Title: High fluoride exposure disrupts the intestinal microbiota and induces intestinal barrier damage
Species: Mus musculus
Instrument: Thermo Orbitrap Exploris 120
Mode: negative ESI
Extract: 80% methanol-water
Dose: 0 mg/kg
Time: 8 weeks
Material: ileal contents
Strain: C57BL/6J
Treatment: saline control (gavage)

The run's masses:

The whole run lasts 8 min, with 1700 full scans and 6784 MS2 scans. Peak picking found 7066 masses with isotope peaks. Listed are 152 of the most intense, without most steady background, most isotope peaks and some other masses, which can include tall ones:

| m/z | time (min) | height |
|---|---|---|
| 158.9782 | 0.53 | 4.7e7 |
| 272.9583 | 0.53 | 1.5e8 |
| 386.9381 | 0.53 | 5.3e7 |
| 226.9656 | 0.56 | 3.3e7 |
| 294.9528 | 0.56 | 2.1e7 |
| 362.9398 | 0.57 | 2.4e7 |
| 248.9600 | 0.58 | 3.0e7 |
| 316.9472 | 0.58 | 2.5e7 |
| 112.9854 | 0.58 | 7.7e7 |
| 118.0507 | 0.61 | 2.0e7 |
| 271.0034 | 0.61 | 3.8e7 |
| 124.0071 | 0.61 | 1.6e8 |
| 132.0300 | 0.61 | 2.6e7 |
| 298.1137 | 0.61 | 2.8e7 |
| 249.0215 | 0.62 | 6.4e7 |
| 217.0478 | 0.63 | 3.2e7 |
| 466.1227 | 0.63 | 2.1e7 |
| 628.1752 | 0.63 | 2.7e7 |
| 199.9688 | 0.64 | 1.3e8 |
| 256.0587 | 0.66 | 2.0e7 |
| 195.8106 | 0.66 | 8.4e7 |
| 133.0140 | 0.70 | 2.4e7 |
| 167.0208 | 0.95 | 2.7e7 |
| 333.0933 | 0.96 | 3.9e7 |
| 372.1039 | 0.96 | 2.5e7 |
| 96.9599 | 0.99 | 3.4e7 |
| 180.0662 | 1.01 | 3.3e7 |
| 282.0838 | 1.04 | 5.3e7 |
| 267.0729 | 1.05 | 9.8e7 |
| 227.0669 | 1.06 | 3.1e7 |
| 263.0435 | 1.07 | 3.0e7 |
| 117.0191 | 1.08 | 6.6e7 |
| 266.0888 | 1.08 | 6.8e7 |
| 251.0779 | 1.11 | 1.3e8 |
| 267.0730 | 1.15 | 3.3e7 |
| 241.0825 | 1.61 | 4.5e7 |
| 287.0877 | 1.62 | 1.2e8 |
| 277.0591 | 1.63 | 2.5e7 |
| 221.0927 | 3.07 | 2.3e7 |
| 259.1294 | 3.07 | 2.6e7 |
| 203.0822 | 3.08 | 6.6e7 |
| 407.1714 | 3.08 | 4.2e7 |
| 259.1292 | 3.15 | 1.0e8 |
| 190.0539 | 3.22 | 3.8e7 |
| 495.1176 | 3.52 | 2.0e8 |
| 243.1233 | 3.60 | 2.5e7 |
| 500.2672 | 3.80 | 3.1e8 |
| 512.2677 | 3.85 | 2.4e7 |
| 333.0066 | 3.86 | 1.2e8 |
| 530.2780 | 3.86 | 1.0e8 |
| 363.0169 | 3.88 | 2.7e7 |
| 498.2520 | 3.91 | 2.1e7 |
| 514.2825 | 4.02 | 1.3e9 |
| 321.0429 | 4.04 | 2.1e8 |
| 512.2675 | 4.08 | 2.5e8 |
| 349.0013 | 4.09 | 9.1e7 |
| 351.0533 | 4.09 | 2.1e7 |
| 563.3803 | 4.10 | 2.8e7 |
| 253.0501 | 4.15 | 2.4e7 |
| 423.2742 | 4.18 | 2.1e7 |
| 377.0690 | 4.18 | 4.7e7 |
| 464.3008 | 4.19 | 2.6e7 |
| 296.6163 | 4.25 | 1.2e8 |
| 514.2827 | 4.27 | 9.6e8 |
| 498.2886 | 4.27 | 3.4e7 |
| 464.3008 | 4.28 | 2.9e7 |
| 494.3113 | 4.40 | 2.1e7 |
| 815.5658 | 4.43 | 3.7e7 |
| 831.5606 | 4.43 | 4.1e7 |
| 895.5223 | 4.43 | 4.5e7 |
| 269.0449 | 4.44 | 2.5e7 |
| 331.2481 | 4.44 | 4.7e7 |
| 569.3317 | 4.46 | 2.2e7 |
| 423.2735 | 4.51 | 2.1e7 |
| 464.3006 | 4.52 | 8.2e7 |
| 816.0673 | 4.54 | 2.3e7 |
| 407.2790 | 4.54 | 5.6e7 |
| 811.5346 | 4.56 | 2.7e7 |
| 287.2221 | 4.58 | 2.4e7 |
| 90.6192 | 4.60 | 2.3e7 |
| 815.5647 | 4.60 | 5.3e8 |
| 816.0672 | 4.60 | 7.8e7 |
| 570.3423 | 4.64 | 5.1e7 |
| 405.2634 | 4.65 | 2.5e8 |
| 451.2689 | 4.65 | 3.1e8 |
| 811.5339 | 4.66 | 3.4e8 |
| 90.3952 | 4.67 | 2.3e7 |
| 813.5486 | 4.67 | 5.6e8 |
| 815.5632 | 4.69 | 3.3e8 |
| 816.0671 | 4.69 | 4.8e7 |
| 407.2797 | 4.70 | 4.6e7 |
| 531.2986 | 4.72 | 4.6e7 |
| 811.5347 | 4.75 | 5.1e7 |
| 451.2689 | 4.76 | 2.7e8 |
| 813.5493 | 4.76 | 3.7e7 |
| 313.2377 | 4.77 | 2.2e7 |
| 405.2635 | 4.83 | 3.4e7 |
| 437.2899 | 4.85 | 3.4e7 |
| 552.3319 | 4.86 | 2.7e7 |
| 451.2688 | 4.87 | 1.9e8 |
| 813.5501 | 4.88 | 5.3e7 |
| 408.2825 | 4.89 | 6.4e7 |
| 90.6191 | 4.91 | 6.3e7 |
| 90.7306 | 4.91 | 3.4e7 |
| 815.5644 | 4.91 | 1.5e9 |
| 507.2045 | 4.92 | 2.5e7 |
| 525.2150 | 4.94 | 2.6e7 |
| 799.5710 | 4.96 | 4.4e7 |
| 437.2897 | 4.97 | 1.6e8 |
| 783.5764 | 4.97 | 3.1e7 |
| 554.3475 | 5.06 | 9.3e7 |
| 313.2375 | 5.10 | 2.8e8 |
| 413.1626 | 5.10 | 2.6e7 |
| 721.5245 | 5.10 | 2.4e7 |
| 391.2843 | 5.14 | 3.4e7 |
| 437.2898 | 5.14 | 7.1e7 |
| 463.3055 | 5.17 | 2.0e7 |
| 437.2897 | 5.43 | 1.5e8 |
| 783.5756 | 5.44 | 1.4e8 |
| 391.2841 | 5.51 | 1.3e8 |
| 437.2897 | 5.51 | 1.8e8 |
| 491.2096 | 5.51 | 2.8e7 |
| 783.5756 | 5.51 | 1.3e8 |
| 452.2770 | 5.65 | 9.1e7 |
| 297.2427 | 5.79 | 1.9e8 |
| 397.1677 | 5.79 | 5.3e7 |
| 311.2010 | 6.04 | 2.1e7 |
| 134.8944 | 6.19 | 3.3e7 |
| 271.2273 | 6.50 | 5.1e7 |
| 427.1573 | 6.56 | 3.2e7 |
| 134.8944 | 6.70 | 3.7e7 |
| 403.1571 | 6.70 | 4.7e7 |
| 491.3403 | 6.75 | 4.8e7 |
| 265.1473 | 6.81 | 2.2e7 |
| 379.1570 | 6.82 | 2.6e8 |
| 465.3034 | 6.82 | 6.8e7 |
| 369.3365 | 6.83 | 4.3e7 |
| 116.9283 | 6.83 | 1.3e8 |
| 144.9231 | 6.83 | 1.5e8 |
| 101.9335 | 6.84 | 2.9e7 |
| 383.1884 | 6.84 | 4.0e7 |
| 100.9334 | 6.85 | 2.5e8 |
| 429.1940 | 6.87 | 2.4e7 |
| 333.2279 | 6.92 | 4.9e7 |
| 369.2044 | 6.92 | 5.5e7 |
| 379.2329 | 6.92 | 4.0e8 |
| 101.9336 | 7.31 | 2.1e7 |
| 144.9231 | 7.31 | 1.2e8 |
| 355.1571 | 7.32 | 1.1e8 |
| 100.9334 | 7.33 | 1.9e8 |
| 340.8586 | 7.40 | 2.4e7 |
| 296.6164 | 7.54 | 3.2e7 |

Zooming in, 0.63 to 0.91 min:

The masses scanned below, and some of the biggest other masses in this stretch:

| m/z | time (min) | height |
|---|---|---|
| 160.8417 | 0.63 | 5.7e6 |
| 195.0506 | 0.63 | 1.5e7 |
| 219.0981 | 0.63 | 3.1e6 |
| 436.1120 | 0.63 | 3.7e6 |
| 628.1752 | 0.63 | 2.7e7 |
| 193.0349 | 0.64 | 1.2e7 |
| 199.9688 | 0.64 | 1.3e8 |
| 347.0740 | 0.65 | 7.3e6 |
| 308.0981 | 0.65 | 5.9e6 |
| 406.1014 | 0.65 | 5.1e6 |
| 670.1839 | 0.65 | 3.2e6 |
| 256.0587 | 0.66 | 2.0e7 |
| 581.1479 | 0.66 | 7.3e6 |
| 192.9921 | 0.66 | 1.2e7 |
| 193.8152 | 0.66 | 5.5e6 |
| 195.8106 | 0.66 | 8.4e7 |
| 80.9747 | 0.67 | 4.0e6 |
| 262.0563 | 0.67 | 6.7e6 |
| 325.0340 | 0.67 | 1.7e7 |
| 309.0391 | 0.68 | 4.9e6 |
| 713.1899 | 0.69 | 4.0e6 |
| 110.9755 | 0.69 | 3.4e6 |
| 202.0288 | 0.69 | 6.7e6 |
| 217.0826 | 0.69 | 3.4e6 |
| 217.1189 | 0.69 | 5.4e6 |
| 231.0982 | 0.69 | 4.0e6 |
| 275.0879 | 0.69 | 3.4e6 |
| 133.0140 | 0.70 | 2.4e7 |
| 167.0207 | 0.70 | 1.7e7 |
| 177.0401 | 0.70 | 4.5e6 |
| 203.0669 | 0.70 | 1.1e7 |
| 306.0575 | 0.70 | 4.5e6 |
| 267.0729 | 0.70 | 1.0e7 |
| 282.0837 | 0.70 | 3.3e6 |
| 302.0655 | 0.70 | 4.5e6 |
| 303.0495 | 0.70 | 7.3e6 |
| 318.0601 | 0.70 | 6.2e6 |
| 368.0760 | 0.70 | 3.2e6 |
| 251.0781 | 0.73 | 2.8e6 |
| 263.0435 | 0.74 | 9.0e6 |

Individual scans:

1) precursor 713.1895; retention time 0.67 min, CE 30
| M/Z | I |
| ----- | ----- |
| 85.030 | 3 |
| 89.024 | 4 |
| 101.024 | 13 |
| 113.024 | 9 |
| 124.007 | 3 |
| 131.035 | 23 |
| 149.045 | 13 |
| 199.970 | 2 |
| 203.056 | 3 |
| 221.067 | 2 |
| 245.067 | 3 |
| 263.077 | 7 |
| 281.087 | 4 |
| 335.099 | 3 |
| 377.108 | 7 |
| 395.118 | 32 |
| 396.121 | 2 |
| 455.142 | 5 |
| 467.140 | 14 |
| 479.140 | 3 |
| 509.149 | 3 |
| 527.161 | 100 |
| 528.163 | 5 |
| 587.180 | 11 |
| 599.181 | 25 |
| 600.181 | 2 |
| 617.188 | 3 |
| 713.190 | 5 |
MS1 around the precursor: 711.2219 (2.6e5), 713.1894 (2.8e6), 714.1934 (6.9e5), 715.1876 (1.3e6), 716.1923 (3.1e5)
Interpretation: Tentative formulas, best first: C38H34ClN2O10- 0.13. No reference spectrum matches.

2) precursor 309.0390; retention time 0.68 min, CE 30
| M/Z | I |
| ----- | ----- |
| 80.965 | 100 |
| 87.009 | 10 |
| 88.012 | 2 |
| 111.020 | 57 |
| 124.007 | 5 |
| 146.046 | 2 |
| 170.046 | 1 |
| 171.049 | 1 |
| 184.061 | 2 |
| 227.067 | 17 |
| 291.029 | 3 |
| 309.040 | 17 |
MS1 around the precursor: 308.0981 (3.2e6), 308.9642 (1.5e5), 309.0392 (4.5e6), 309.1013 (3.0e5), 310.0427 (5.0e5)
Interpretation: C9H13N2O8S-; most likely C9H14N2O8S as [M-H]-. No structure assigned.
Annotated peaks:
- m/z 309.040 C9H13N2O8S- precursor
- m/z 227.067 C9H11N2O5- (H2O3S lost)
- m/z 124.007 C2H6NO3S-
- m/z 111.020 C4H3N2O2-
- m/z 87.009 C3H3O3-
- m/z 80.965 HO3S-

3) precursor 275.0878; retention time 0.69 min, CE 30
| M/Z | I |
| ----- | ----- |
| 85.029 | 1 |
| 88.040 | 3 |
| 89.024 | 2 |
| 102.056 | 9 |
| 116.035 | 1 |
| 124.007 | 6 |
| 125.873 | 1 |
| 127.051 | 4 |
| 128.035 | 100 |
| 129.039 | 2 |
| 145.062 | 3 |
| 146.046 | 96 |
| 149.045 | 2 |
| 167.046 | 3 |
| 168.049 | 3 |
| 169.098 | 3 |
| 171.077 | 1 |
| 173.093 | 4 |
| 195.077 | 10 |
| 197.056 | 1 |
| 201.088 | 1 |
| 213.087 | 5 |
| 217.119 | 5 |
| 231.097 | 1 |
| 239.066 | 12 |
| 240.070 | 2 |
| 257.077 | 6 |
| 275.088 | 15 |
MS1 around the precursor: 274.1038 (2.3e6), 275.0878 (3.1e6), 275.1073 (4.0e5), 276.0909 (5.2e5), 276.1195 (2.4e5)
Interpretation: The ion is C10H15N2O7-. Likely class: Carboxylic acids and derivatives.
Annotated peaks:
- m/z 275.088 C10H15N2O7- precursor
- m/z 257.077 C10H13N2O6- (H2O lost)
- m/z 239.066 C10H11N2O5- (2 H2O lost)
- m/z 213.087 C9H13N2O4- (CH2O3 lost)
- m/z 195.077 C9H11N2O3- (CH4O4 lost)
- m/z 173.093 C7H13N2O3-
- m/z 146.046 C5H8NO4-
- m/z 128.035 C5H6NO3-
- m/z 127.051 C5H7N2O2-
- m/z 102.056 C4H8NO2-

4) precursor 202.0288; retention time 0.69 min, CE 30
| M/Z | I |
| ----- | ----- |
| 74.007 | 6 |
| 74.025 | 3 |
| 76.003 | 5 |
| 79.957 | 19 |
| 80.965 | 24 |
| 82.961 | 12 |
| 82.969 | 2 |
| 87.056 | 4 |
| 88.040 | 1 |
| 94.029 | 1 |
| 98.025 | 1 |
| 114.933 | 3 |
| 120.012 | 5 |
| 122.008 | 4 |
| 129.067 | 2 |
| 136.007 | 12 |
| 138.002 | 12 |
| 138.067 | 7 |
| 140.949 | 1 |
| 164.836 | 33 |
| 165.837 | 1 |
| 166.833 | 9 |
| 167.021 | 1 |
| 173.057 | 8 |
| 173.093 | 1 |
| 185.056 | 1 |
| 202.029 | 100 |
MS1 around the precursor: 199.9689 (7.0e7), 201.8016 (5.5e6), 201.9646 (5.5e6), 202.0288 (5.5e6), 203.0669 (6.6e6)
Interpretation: Formula: undetermined. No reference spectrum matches. The spectrum may be mixed.

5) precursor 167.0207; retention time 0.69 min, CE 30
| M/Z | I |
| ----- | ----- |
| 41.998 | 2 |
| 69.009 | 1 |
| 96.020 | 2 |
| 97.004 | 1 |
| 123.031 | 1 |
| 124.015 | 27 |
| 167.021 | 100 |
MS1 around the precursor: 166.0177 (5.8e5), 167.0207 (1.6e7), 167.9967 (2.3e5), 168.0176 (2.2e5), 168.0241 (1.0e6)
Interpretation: The ion is C5H3N4O3-.
Annotated peaks:
- m/z 167.021 C5H3N4O3- precursor
- m/z 124.015 C4H2N3O2- (HNCO lost)
- m/z 96.020 C3H2N3O- (C2HNO2 lost)
- m/z 41.998 CNO-

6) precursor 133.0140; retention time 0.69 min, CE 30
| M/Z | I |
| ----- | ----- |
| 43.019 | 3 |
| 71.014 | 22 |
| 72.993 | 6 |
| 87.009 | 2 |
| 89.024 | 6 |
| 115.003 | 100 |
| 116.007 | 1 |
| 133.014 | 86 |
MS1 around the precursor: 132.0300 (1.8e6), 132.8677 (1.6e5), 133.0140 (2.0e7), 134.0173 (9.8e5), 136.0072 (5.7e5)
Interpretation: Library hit: Malic acid; C4H6O5; [M-H]-; O=C(O)CC(O)C(=O)O.
Annotated peaks:
- m/z 133.014 C4H5O5- precursor
- m/z 115.003 C4H3O4- (H2O lost)
- m/z 89.024 C3H5O3- (CO2 lost)
- m/z 87.009 C3H3O3- (CH2O2 lost)
- m/z 72.993 C2HO3- (C2H4O2 lost)
- m/z 71.014 C3H3O2- (CH2O3 lost)
- m/z 43.019 C2H3O- (C2H2O4 lost)

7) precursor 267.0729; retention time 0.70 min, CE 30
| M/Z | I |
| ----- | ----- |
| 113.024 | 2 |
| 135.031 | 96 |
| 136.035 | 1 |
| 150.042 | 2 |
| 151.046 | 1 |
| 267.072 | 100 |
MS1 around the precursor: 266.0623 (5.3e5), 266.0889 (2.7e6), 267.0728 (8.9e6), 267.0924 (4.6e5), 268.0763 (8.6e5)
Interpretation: Likely Inosine, O=c1nc[nH]c2c1ncn2C1OC(CO)C(O)C1O (C10H12N4O5, [M-H]-).
Annotated peaks:
- m/z 267.072 C10H11N4O5- precursor
- m/z 135.031 C5H3N4O- (*n1cnc2c(=O)nc[nH]c21)
Possible structures for C10H12N4O5 [M-H]- (probability):
- Inosine, O=c1nc[nH]c2c1ncn2C1OC(CO)C(O)C1O, p=0.80
- Allopurinol riboside, OCC1OC(n2ncc3c(O)ncnc32)C(O)C1O, p=0.10
- something else, p=0.10

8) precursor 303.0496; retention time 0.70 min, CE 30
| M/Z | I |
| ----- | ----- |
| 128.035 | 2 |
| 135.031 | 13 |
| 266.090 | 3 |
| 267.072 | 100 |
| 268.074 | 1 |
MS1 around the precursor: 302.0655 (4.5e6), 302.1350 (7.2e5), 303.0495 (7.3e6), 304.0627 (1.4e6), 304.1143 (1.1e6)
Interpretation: Appears at about the same time as scan 7, and the two masses fit one molecule, C10H12N4O5, as [M-H]- there and [M+Cl]- here. Likely Inosine, O=c1nc[nH]c2c1ncn2C1OC(CO)C(O)C1O (C10H12N4O5, [M+Cl]-).
Annotated peaks:
- m/z 267.072 C10H11N4O5- (HCl lost)
- m/z 135.031 C5H3N4O- (*n1cnc2c(=O)nc[nH]c21)
Possible structures for C10H12N4O5 [M+Cl]- (probability):
- Inosine, O=c1nc[nH]c2c1ncn2C1OC(CO)C(O)C1O, p=0.76
- something else, p=0.24

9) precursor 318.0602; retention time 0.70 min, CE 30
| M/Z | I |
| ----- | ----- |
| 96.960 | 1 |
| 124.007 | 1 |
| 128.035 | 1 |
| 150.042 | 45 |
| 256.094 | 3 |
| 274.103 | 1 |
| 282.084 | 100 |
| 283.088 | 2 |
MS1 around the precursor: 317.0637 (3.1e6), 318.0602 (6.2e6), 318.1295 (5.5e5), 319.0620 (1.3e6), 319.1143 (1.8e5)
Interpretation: Likely Guanosine, Nc1nc2c(ncn2C2OC(CO)C(O)C2O)c(=O)[nH]1 (C10H13N5O5, [M+Cl]-).
Annotated peaks:
- m/z 282.084 C10H12N5O5- (HCl lost)
- m/z 150.042 C5H4N5O- (*n1cnc2c(=O)[nH]c(N)nc21)
Possible structures for C10H13N5O5 [M+Cl]- (probability):
- Guanosine, Nc1nc2c(ncn2C2OC(CO)C(O)C2O)c(=O)[nH]1, p=0.71
- 9-pentofuranosyl-9H-purin-6-amine 1-oxide, N=c1c2ncn(C3OC(CO)C(O)C3O)c2ncn1O, p=0.05
- Crotonoside, Nc1nc(O)nc2c1ncn2C1OC(CO)C(O)C1O, p=0.04
- something else, p=0.20

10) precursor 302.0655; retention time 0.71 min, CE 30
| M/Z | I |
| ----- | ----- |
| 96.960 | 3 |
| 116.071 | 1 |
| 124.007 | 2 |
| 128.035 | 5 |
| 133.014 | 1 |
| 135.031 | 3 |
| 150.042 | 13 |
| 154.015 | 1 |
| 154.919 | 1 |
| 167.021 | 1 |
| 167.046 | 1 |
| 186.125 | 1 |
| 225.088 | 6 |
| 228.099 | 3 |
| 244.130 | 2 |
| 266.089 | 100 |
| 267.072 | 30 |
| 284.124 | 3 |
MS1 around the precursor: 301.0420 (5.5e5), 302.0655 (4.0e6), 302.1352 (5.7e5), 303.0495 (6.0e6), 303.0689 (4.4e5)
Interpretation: The ion is C10H13ClN5O4-.
Annotated peaks:
- m/z 266.089 C10H12N5O4- (HCl lost)
- m/z 150.042 C5H4N5O-
- m/z 128.035 C5H6NO3-

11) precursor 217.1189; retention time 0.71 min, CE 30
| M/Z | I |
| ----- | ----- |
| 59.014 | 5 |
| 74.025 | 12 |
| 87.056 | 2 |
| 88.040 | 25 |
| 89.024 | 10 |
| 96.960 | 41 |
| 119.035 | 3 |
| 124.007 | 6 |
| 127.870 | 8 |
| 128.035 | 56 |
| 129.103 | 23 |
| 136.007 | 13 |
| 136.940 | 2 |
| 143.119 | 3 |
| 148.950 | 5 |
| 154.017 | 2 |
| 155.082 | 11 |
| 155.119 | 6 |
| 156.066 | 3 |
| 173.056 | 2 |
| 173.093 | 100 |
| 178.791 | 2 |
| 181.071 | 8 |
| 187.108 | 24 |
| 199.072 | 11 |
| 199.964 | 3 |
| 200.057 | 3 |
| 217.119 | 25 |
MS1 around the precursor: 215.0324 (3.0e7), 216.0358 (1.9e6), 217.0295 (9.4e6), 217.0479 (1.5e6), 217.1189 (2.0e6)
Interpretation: C9H17N2O4-; most likely C9H18N2O4 as [M-H]-. No structure assigned. Likely class: Carboxylic acids and derivatives. The spectrum may be mixed.
Annotated peaks:
- m/z 217.119 C9H17N2O4- precursor
- m/z 187.108 C8H15N2O3- (CH2O lost)
- m/z 173.093 C7H13N2O3- (C2H4O lost)
- m/z 155.119 C8H15N2O- (CH2O3 lost)
- m/z 155.082 C7H11N2O2- (C2H6O2 lost)
- m/z 129.103 C6H13N2O- (C3H4O3 lost)
- m/z 128.035 C5H6NO3- (C4H11NO lost)
- m/z 89.024 C3H5O3-
- m/z 88.040 C3H6NO2-
- m/z 74.025 C2H4NO2-
- m/z 59.014 C2H3O2-
Possible structures for C9H18N2O4 [M-H]- (probability):
- valylthreonine, CC(C)C(N)C(=O)NC(C(=O)O)C(C)O, p=0.31
- something else, p=0.69

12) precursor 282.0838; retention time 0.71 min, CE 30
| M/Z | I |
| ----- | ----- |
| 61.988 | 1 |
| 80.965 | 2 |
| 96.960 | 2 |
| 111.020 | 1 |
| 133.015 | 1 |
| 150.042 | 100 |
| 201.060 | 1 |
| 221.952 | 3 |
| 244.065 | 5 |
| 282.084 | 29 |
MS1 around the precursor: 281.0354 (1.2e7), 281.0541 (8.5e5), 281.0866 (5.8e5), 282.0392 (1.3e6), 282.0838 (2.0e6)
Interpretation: Appears at about the same time as scan 9, and together they fit one molecule, C10H13N5O5, as [M+Cl]- there and [M-H]- here. The ion is then C10H12N5O5-.
Annotated peaks:
- m/z 282.084 C10H12N5O5- precursor
- m/z 150.042 C5H4N5O-

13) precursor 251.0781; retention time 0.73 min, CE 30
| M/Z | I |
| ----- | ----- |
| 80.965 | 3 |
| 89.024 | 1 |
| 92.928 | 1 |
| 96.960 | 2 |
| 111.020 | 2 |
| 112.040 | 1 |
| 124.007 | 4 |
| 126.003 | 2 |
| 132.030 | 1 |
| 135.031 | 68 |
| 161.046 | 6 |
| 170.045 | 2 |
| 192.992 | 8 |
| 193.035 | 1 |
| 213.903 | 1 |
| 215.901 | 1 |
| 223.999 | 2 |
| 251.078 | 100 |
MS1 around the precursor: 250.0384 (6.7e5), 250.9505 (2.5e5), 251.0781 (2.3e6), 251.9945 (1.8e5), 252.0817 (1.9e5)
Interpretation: [M-H]- of C10H12N4O4; a weak lead is Deoxyinosine, O=c1[nH]cnc2c1ncn2C1CC(O)C(CO)O1 or something close to it.
Annotated peaks:
- m/z 251.078 C10H11N4O4- precursor
- m/z 161.046 C7H5N4O- (C3H6O3 lost)
- m/z 135.031 C5H3N4O-
Possible structures for C10H12N4O4 [M-H]- (probability):
- Deoxyinosine, O=c1[nH]cnc2c1ncn2C1CC(O)C(CO)O1, p=0.47
- 1-[4-hydroxy-5-(hydroxymethyl)oxolan-2-yl]-7H-purin-6-one, O=c1c2[nH]cnc2ncn1C1CC(O)C(CO)O1, p=0.03
- something else, p=0.50

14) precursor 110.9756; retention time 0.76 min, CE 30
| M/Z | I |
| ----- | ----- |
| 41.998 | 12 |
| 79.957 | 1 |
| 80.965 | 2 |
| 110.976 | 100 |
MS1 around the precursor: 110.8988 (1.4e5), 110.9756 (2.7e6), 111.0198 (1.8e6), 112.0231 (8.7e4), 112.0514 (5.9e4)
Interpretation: The ion is CH3O4S-.

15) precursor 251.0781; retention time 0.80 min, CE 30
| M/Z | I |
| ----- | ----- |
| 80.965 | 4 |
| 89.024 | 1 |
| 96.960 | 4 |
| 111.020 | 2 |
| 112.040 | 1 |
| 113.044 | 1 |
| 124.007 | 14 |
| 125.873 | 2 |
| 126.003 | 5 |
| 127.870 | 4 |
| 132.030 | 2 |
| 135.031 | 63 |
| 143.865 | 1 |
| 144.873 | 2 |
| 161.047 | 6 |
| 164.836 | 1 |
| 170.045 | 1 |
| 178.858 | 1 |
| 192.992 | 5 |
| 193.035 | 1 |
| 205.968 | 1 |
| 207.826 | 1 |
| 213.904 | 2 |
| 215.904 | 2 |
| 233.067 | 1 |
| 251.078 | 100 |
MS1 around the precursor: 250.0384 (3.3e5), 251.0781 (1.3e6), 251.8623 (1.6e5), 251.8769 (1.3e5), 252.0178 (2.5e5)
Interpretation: [M-H]- of C10H12N4O4; a weak lead is Deoxyinosine, O=c1[nH]cnc2c1ncn2C1CC(O)C(CO)O1 or something close to it. Likely class: Purine nucleosides.
Annotated peaks:
- m/z 251.078 C10H11N4O4- precursor
- m/z 161.047 C7H5N4O- (C3H6O3 lost)
- m/z 135.031 C5H3N4O-
Possible structures for C10H12N4O4 [M-H]- (probability):
- Deoxyinosine, O=c1[nH]cnc2c1ncn2C1CC(O)C(CO)O1, p=0.47
- 1-[4-hydroxy-5-(hydroxymethyl)oxolan-2-yl]-7H-purin-6-one, O=c1c2[nH]cnc2ncn1C1CC(O)C(CO)O1, p=0.03
- something else, p=0.50

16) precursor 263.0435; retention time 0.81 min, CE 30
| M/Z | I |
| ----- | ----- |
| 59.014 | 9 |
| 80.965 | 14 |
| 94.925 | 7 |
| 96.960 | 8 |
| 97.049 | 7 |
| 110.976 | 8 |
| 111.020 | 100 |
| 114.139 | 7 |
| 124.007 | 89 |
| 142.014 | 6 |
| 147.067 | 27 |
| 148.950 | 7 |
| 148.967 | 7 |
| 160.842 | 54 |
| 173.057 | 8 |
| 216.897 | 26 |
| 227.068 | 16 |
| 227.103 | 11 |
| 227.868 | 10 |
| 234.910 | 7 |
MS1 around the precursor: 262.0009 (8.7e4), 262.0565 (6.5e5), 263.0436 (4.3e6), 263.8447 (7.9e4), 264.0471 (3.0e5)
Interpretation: The ion is C9H12ClN2O5-. This scan alone may not settle the call.

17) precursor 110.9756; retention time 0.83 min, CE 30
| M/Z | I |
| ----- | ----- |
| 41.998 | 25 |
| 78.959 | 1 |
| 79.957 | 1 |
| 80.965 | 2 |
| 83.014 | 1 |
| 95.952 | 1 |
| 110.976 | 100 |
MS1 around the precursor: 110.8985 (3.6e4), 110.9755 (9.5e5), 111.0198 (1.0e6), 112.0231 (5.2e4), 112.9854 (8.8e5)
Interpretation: The ion is CH3O4S-. The spectrum may be mixed.

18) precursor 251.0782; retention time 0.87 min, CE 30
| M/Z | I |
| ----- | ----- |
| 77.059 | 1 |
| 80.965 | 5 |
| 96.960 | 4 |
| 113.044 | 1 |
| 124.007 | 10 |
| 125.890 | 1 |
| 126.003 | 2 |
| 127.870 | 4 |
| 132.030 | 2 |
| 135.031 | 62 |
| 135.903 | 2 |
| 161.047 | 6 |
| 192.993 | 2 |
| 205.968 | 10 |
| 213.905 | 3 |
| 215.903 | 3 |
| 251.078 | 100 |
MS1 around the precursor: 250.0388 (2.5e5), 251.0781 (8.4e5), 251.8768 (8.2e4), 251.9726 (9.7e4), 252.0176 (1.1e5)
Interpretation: [M-H]- of C10H12N4O4; a weak lead is Deoxyinosine, O=c1[nH]cnc2c1ncn2C1CC(O)C(CO)O1 or something close to it.
Annotated peaks:
- m/z 251.078 C10H11N4O4- precursor
- m/z 161.047 C7H5N4O- (C3H6O3 lost)
- m/z 135.031 C5H3N4O-
Possible structures for C10H12N4O4 [M-H]- (probability):
- Deoxyinosine, O=c1[nH]cnc2c1ncn2C1CC(O)C(CO)O1, p=0.47
- 1-[4-hydroxy-5-(hydroxymethyl)oxolan-2-yl]-7H-purin-6-one, O=c1c2[nH]cnc2ncn1C1CC(O)C(CO)O1, p=0.03
- something else, p=0.50

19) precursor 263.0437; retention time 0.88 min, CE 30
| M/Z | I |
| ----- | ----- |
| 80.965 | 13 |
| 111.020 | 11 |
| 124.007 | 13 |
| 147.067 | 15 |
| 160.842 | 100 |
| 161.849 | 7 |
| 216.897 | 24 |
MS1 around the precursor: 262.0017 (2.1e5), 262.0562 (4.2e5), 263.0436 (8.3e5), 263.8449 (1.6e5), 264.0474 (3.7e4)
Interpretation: The ion is C9H12ClN2O5-. This scan alone may not settle the call. Much of the strong signal is not assigned to this ion.

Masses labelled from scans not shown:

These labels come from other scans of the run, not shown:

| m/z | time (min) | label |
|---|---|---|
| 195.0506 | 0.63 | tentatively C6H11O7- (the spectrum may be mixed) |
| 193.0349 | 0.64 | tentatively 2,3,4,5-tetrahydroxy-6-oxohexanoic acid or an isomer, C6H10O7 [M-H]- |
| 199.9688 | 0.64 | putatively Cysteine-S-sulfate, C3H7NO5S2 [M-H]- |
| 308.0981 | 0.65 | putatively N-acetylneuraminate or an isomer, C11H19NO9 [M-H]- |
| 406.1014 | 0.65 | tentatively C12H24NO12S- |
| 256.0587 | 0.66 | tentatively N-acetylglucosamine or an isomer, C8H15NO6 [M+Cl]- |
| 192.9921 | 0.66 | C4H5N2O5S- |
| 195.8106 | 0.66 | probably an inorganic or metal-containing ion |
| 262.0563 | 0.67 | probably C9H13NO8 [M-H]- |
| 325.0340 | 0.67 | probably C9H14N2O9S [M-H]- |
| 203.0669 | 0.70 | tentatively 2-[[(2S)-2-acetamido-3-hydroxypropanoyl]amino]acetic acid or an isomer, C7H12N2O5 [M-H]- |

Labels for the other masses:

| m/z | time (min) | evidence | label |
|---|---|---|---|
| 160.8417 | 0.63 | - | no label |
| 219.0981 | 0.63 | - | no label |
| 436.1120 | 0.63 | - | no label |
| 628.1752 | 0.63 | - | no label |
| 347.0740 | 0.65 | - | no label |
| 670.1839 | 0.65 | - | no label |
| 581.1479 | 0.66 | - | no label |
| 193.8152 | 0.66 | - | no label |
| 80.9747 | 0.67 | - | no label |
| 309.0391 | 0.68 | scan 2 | probably C9H14N2O8S [M-H]- |
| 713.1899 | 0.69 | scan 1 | no label |
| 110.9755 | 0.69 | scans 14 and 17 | probably CH3O4S- |
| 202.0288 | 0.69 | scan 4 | no label |
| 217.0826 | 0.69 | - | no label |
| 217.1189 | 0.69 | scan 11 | probably C9H18N2O4 [M-H]- (the spectrum may be mixed) |
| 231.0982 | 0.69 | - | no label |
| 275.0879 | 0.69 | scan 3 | C10H15N2O7- |
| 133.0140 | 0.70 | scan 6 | putatively Malic acid, C4H6O5 [M-H]- |
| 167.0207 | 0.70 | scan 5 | C5H3N4O3- |
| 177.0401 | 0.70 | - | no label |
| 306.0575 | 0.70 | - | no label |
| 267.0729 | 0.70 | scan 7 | likely Inosine, C10H12N4O5 [M-H]- |
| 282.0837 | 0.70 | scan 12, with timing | probably [M-H]- of the molecule that gives 318.0601 (likely Guanosine) |
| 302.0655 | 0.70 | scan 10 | C10H13ClN5O4- |
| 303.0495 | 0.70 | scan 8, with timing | probably [M+Cl]- of the molecule that gives 267.0729 (likely Inosine) |
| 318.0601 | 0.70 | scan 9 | likely Guanosine, C10H13N5O5 [M+Cl]- |
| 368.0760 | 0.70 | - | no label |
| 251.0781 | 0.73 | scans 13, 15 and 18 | tentatively Deoxyinosine or an isomer, C10H12N4O4 [M-H]- |
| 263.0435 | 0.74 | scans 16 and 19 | probably C9H12ClN2O5- |

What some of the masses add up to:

- At 0.70 min, 2 masses probably come from one molecule, likely Inosine (C10H12N4O5): 267.0729 [M-H]- and 303.0495 [M+Cl]-.
- At 0.70 min, 2 masses probably come from one molecule, likely Guanosine (C10H13N5O5): 318.0601 [M+Cl]- and 282.0837 [M-H]-.